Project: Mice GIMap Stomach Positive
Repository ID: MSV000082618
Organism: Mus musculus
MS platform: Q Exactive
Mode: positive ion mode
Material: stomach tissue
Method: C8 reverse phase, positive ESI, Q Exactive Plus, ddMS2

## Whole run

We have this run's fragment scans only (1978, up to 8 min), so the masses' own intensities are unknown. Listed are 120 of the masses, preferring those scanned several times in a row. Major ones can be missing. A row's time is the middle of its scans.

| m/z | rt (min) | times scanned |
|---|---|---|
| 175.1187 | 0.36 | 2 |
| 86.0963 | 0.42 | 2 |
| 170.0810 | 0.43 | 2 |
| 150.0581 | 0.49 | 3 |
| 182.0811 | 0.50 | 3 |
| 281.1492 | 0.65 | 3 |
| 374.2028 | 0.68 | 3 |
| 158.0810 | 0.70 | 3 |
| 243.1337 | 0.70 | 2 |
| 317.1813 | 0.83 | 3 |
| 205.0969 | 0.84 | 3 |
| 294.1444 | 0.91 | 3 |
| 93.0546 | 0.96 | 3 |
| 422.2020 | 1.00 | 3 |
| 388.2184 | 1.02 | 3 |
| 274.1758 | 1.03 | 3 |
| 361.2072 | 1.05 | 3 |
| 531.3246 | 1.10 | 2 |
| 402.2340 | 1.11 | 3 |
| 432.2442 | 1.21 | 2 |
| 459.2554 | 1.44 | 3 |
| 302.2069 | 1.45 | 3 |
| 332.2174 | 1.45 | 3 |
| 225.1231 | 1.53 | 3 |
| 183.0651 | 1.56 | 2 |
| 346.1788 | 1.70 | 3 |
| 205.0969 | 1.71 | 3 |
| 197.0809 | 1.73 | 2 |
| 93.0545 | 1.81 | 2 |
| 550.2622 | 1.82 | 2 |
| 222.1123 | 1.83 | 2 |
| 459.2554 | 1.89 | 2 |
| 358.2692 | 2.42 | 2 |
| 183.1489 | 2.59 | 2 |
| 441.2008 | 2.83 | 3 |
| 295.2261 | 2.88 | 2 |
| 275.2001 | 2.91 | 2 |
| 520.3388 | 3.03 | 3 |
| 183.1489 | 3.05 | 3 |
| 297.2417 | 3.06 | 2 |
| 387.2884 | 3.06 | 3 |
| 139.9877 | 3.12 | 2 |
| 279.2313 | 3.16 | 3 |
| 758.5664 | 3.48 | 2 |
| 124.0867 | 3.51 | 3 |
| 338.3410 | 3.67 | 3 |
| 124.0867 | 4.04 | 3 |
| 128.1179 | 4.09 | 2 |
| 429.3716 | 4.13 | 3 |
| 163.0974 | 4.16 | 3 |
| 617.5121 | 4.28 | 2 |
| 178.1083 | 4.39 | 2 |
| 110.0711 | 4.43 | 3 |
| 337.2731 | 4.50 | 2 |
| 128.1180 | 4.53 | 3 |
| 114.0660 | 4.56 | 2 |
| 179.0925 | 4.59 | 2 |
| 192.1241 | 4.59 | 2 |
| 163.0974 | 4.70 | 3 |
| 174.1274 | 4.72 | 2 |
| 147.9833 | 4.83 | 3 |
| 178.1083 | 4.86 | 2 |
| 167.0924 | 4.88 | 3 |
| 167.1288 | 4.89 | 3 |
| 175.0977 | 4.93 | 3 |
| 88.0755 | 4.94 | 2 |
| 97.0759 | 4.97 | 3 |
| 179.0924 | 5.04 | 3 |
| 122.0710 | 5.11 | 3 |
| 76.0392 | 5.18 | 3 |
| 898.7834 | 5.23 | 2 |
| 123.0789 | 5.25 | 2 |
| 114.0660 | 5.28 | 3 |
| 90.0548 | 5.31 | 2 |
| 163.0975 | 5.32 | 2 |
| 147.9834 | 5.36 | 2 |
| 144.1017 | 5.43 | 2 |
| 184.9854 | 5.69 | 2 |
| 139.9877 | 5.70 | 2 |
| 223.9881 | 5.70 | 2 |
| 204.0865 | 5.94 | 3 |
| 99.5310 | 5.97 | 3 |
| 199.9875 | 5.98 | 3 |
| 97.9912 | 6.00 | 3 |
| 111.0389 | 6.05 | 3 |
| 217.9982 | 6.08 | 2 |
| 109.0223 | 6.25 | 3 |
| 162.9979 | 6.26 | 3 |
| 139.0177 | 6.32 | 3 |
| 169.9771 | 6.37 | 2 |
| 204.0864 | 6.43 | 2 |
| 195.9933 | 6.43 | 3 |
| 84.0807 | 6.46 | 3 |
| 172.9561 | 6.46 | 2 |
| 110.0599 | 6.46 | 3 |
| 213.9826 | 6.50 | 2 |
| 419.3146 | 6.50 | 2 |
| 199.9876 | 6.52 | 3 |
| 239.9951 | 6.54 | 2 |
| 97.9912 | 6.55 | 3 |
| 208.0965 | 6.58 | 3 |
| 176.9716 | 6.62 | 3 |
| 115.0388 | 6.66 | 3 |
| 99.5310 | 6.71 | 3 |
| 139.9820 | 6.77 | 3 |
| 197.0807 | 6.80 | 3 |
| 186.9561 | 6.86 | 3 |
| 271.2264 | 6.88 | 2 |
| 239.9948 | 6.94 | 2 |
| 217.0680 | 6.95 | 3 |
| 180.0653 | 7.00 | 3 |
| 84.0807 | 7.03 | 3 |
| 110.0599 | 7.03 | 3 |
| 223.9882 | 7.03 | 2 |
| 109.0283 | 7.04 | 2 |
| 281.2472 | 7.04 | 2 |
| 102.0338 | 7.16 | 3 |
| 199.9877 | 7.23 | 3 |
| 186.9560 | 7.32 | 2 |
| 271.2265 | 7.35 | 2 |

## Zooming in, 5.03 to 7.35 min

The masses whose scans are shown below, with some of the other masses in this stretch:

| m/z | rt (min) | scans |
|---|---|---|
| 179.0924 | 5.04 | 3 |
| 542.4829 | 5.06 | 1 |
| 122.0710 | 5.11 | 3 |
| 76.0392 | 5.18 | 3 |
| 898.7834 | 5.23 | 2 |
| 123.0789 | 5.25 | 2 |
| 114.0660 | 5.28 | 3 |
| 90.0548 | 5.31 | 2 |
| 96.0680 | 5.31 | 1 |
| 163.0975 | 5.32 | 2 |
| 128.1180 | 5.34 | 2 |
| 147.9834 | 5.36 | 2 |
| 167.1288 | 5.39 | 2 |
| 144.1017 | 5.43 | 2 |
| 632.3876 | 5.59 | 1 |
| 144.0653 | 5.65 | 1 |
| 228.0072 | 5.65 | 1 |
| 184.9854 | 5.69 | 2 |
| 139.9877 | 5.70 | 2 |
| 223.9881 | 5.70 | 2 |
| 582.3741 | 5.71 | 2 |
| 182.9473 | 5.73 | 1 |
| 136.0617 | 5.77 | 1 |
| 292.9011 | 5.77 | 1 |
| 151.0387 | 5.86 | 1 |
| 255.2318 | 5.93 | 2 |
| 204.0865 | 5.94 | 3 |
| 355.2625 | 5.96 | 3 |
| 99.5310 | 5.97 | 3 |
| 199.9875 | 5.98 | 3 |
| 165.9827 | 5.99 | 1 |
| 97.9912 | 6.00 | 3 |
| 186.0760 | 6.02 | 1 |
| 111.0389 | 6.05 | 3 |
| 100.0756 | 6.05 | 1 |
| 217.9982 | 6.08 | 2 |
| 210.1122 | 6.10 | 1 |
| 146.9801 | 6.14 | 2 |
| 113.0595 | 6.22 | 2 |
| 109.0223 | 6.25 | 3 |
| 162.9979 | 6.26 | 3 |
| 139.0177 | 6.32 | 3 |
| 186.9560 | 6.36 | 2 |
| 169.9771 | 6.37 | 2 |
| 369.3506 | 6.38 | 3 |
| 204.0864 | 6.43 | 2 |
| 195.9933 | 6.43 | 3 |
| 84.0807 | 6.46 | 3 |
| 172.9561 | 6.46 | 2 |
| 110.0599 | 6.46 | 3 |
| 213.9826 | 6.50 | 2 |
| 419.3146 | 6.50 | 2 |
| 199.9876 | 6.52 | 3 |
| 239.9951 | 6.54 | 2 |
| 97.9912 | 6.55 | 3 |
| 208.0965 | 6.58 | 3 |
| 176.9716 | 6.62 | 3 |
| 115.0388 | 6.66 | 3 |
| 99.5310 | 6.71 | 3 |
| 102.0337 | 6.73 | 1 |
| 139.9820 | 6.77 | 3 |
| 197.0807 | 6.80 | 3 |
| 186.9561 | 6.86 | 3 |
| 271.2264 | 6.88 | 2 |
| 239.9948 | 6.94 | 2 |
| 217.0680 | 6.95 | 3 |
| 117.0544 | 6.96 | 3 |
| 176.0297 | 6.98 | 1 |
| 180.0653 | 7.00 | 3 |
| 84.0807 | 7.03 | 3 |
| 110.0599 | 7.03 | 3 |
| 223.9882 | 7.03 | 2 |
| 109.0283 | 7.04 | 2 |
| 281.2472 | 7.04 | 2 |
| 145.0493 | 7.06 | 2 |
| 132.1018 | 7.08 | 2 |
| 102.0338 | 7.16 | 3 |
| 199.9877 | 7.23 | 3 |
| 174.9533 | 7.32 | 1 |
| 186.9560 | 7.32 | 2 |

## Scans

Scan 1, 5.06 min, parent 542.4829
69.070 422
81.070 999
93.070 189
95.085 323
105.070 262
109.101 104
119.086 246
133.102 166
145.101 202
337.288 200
Small ions: 145.101 C11H13+, 133.102 C10H13+, 119.086 C9H11+, 109.101 C8H13+, 105.070 C8H9+, 95.085 C7H11+, 93.070 C7H9+, 81.070 C6H9+, 69.070 C5H9+.

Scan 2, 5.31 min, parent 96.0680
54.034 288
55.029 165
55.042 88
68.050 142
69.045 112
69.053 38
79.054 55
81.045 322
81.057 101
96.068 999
Small ions: 81.045 C4H5N2+, 69.045 C3H5N2+, 68.050 C4H6N+, 55.029 C2H3N2+, 54.034 C3H4N+.

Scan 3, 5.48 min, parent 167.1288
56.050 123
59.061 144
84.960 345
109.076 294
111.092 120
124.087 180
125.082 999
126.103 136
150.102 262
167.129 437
Likely formula C8H14N4 ([M+H]+, ion C8H15N4+). Estimated probability 0.86.
Peak assignments: m/z 167.129 C8H15N4+ precursor; m/z 150.102 C8H12N3+; m/z 126.103 C6H12N3+; m/z 125.082 C5H9N4+; m/z 124.087 C6H10N3+; m/z 111.092 C6H11N2+; m/z 109.076 C6H9N2+; m/z 59.061 C2H7N2+; m/z 56.050 C3H6N+

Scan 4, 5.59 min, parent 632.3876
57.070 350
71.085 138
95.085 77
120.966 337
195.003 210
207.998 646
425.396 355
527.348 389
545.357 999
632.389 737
Tentatively the lipid LPS 24:0 (C30H60NO9P, [M+Na]+). Estimated probability 0.68.
Peak assignments: m/z 632.389 C30H60NNaO9P+ precursor; m/z 207.998 C3H8NNaO6P+; m/z 195.003 C3H9NaO6P+; m/z 95.085 C7H11+; m/z 71.085 C5H11+; m/z 57.070 C4H9+

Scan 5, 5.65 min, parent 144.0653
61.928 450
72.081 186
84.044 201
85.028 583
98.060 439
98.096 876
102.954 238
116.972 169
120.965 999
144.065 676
Composition C6H10NO3+; not identified further.

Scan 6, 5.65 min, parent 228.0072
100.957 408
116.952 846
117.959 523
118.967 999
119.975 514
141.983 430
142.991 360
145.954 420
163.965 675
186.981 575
Reads as inorganic or metal-containing ion. Estimated probability 0.80.

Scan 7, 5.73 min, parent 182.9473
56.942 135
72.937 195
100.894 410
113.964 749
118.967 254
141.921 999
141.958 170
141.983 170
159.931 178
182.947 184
Reads as inorganic or metal-containing ion. Estimated probability 0.80.

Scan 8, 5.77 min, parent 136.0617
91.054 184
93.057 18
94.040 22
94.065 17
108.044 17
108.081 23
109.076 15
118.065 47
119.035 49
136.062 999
Composition C5H6N5+; not identified further.

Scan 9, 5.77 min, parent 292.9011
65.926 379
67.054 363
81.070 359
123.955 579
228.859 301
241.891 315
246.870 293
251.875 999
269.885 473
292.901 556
Reads as inorganic or metal-containing ion. Estimated probability 0.80.

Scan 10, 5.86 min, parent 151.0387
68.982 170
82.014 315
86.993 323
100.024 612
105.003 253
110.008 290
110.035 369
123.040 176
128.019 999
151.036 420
Ion formula probably C8H7O3+. Possibly formed in the source.

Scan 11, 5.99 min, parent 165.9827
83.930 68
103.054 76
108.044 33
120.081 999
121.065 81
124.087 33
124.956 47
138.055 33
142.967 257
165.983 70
Probably not a sample metabolite as such: chromium adduct ion, CrC4H6N2O2+. Estimated probability 0.56.

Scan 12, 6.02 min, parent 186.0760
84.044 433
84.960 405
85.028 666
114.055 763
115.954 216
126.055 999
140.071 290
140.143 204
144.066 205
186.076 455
Composition C8H12NO4+; not identified further. Estimated probability 1.00.
Peak assignments: m/z 186.076 C8H12NO4+ precursor; m/z 144.066 C6H10NO3+; m/z 140.071 C7H10NO2+; m/z 126.055 C6H8NO2+; m/z 114.055 C5H8NO2+; m/z 85.028 C4H5O2+; m/z 84.044 C4H6NO+

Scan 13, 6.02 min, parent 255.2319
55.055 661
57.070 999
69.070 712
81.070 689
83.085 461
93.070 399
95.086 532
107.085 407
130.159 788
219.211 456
Composition C16H31O2+; not identified further. Estimated probability 1.00. Class: Fatty Acyls.
Peak assignments: m/z 219.211 C16H27+; m/z 107.085 C8H11+; m/z 95.086 C7H11+; m/z 93.070 C7H9+; m/z 83.085 C6H11+; m/z 81.070 C6H9+; m/z 69.070 C5H9+; m/z 57.070 C4H9+; m/z 55.055 C4H7+

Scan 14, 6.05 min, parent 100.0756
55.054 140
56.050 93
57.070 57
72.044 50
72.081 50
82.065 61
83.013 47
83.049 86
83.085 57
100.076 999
Composition C5H10NO+; not identified further. Estimated probability 1.00.
Peak assignments: m/z 100.076 C5H10NO+ precursor; m/z 83.049 C5H7O+; m/z 82.065 C5H8N+; m/z 72.081 C4H10N+; m/z 72.044 C3H6NO+; m/z 57.070 C4H9+; m/z 56.050 C3H6N+; m/z 55.054 C4H7+

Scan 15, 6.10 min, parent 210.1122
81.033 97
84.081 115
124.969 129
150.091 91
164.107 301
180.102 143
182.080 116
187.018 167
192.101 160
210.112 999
Composition C11H16NO3+; not identified further. Estimated probability 0.98.
Peak assignments: m/z 210.112 C11H16NO3+ precursor; m/z 192.101 C11H14NO2+; m/z 180.102 C10H14NO2+; m/z 164.107 C10H14NO+; m/z 150.091 C9H12NO+; m/z 84.081 C5H10N+; m/z 81.033 C5H5O+

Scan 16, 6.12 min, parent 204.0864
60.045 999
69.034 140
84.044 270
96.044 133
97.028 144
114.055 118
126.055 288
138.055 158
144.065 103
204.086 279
Composition C8H14NO5+; not identified further. Estimated probability 1.00. Class: Organooxygen compounds.
Peak assignments: m/z 204.086 C8H14NO5+ precursor; m/z 144.065 C6H10NO3+; m/z 138.055 C7H8NO2+; m/z 126.055 C6H8NO2+; m/z 114.055 C5H8NO2+; m/z 97.028 C5H5O2+; m/z 96.044 C5H6NO+; m/z 84.044 C4H6NO+; m/z 69.034 C4H5O+; m/z 60.045 C2H6NO+

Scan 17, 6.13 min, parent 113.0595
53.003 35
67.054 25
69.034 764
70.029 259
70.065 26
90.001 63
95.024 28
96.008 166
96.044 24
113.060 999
Composition C6H9O2+; not identified further. Estimated probability 0.99.
Peak assignments: m/z 113.060 C6H9O2+ precursor; m/z 69.034 C4H5O+; m/z 53.003 C3HO+
Ranked candidates for C6H10O3 [M+H-H2O]+: (Hydroxyethyl)methacrylate, C=C(C)C(=O)OCCO: 0.49; none of these: 0.51

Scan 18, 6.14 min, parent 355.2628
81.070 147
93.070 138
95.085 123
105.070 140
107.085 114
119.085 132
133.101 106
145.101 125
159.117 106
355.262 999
Composition C24H35O2+; not identified further. Estimated probability 1.00. Class: Steroids and steroid derivatives.
Peak assignments: m/z 355.262 C24H35O2+ precursor; m/z 159.117 C12H15+; m/z 145.101 C11H13+; m/z 133.101 C10H13+; m/z 119.085 C9H11+; m/z 107.085 C8H11+; m/z 105.070 C8H9+; m/z 95.085 C7H11+; m/z 93.070 C7H9+; m/z 81.070 C6H9+

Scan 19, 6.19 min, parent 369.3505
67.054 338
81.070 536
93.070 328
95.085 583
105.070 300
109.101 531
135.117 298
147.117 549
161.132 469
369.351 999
Composition C27H45+; not identified further. Estimated probability 1.00. Class: Steroids and steroid derivatives.
Peak assignments: m/z 369.351 C27H45+ precursor; m/z 161.132 C12H17+; m/z 147.117 C11H15+; m/z 135.117 C10H15+; m/z 109.101 C8H13+; m/z 105.070 C8H9+; m/z 95.085 C7H11+; m/z 93.070 C7H9+; m/z 81.070 C6H9+; m/z 67.054 C5H7+

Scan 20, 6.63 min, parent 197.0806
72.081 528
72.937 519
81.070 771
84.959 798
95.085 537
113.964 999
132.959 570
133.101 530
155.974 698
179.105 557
Small ions: 95.085 C7H11+, 81.070 C6H9+.

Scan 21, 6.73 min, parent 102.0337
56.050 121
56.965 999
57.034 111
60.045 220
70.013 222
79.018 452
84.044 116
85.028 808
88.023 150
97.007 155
Not annotated.

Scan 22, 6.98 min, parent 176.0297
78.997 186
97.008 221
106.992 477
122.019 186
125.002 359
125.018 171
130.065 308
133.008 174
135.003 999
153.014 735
No annotation.

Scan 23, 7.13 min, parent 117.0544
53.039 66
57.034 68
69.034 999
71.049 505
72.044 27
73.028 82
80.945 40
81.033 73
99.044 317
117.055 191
Composition C5H9O3+; not identified further. Estimated probability 1.00.
Peak assignments: m/z 117.055 C5H9O3+ precursor; m/z 99.044 C5H7O2+; m/z 81.033 C5H5O+; m/z 73.028 C3H5O2+; m/z 71.049 C4H7O+; m/z 69.034 C4H5O+; m/z 57.034 C3H5O+; m/z 53.039 C4H5+

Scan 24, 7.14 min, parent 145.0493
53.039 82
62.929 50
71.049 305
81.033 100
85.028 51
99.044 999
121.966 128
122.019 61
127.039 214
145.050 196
Composition C6H9O4+; not identified further. Estimated probability 1.00.
Peak assignments: m/z 145.050 C6H9O4+ precursor; m/z 127.039 C6H7O3+; m/z 99.044 C5H7O2+; m/z 85.028 C4H5O2+; m/z 81.033 C5H5O+; m/z 71.049 C4H7O+; m/z 53.039 C4H5+

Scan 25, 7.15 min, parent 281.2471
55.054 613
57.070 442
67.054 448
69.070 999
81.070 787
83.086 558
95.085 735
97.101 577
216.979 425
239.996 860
Composition C18H33O2+; not identified further. Estimated probability 1.00.
Peak assignments: m/z 97.101 C7H13+; m/z 95.085 C7H11+; m/z 83.086 C6H11+; m/z 81.070 C6H9+; m/z 69.070 C5H9+; m/z 67.054 C5H7+; m/z 57.070 C4H9+; m/z 55.054 C4H7+

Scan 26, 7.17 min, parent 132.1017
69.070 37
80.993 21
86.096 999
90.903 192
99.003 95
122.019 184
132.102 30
Likely formula C6H13NO2 ([M+H]+, ion C6H14NO2+). Estimated probability 0.99. Class: Carboxylic acids and derivatives.
Peak assignments: m/z 132.102 C6H14NO2+ precursor; m/z 86.096 C5H12N+
Ranked candidates for C6H13NO2 [M+H]+: Leucine, CC(C)CC(N)C(=O)O: 0.15; Isoleucine, CCC(C)C(N)C(=O)O: 0.13; Norleucine, CCCCC(N)C(=O)O: 0.03; none of these: 0.69

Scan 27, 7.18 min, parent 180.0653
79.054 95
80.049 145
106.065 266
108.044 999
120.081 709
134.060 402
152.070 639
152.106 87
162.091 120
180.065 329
Composition C9H10NO3+; not identified further. Estimated probability 1.00.
Peak assignments: m/z 180.065 C9H10NO3+ precursor; m/z 152.070 C8H10NO2+; m/z 134.060 C8H8NO+; m/z 108.044 C6H6NO+; m/z 106.065 C7H8N+; m/z 80.049 C5H6N+; m/z 79.054 C6H7+
Ranked candidates: alapyridaine, CC(C(=O)[O-])[n+]1cc(O)ccc1CO as [M+H-H2O]+: 0.04; 2-[2-formyl-5-(hydroxymethyl)pyrrol-1-yl]propanoic acid, CC(C(=O)O)n1c(C=O)ccc1CO as [M+H-H2O]+ (in silico): 0.04; CC1C(=O)OCc2ccc(C=O)n21 as [M+H]+: 0.03; none of these: 0.89

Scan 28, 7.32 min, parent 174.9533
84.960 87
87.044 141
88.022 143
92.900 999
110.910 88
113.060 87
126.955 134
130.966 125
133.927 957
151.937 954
Reads as inorganic or metal-containing ion. Estimated probability 0.80.

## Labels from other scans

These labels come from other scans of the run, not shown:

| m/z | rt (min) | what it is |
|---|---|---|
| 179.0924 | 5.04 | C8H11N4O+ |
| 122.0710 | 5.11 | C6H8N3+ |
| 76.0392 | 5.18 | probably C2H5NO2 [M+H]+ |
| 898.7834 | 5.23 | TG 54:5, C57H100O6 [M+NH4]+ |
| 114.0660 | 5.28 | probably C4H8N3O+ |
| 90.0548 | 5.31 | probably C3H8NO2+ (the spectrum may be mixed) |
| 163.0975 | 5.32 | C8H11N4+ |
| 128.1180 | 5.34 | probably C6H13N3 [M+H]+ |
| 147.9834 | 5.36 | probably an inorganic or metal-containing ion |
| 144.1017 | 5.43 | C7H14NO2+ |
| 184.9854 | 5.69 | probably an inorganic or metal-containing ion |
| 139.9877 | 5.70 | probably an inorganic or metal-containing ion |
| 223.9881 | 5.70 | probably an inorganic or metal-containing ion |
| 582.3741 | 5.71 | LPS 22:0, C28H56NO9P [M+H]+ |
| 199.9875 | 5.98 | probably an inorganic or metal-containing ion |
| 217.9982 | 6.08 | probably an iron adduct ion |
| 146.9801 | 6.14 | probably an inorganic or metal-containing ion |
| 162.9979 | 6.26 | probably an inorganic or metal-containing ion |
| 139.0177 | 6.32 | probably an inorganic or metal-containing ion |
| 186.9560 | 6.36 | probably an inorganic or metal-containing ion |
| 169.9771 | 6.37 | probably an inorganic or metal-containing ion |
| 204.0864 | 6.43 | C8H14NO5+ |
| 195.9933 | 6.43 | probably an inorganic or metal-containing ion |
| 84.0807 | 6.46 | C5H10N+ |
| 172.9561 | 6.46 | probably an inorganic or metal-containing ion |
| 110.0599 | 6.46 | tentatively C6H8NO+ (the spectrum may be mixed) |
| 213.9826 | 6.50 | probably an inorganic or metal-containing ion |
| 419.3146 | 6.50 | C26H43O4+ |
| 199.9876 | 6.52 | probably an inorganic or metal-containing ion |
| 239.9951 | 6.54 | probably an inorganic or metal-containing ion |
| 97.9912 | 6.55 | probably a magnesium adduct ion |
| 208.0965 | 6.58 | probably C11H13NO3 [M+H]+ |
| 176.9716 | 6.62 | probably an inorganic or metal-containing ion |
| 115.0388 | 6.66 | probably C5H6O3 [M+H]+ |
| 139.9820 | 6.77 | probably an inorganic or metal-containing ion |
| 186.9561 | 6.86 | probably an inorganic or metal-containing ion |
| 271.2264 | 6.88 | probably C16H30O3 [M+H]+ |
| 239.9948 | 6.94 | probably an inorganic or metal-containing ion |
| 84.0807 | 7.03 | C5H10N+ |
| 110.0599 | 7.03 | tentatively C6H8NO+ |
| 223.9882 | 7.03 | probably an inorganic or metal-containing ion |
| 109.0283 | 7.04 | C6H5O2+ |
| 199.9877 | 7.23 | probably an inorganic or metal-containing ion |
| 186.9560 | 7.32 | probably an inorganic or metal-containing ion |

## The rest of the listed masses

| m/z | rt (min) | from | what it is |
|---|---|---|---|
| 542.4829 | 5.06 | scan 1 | unknown |
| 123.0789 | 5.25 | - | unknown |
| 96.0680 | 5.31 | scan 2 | unknown |
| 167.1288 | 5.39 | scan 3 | probably C8H14N4 [M+H]+ |
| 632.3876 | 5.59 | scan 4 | tentatively LPS 24:0, C30H60NO9P [M+Na]+ |
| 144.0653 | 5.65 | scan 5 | probably C6H10NO3+ |
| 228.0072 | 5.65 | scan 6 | probably an inorganic or metal-containing ion |
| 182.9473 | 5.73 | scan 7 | probably an inorganic or metal-containing ion |
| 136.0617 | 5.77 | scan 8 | probably C5H6N5+ |
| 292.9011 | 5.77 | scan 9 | probably an inorganic or metal-containing ion |
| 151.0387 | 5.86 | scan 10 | tentatively C8H7O3+ |
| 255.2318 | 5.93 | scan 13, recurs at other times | C16H31O2+ (perhaps background, or a peak's tail) |
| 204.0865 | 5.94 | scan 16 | C8H14NO5+ |
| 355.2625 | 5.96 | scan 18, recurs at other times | C24H35O2+ (perhaps background, or a peak's tail) |
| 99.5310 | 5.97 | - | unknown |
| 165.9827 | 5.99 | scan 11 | probably a chromium adduct ion |
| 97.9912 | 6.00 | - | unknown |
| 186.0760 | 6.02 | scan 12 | C8H12NO4+ |
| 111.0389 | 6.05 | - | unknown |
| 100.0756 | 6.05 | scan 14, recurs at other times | C5H10NO+ (perhaps background, or a peak's tail) |
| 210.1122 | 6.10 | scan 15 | C11H16NO3+ |
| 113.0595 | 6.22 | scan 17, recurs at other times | C6H9O2+ (perhaps background, or a peak's tail) |
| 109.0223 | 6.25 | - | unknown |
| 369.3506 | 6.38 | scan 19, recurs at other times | C27H45+ (perhaps background, or a peak's tail) |
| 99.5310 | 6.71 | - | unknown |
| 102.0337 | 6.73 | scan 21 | unknown |
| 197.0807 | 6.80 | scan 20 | unknown |
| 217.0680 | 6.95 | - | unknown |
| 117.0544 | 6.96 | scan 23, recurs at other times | C5H9O3+ (perhaps background, or a peak's tail) |
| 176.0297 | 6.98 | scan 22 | unknown |
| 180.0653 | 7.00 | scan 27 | C9H10NO3+ |
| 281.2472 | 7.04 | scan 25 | C18H33O2+ |
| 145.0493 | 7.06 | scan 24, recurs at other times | C6H9O4+ (perhaps background, or a peak's tail) |
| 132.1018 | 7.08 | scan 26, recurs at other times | probably C6H13NO2 [M+H]+ (perhaps background, or a peak's tail) |
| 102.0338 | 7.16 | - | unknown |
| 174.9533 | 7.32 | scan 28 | probably an inorganic or metal-containing ion |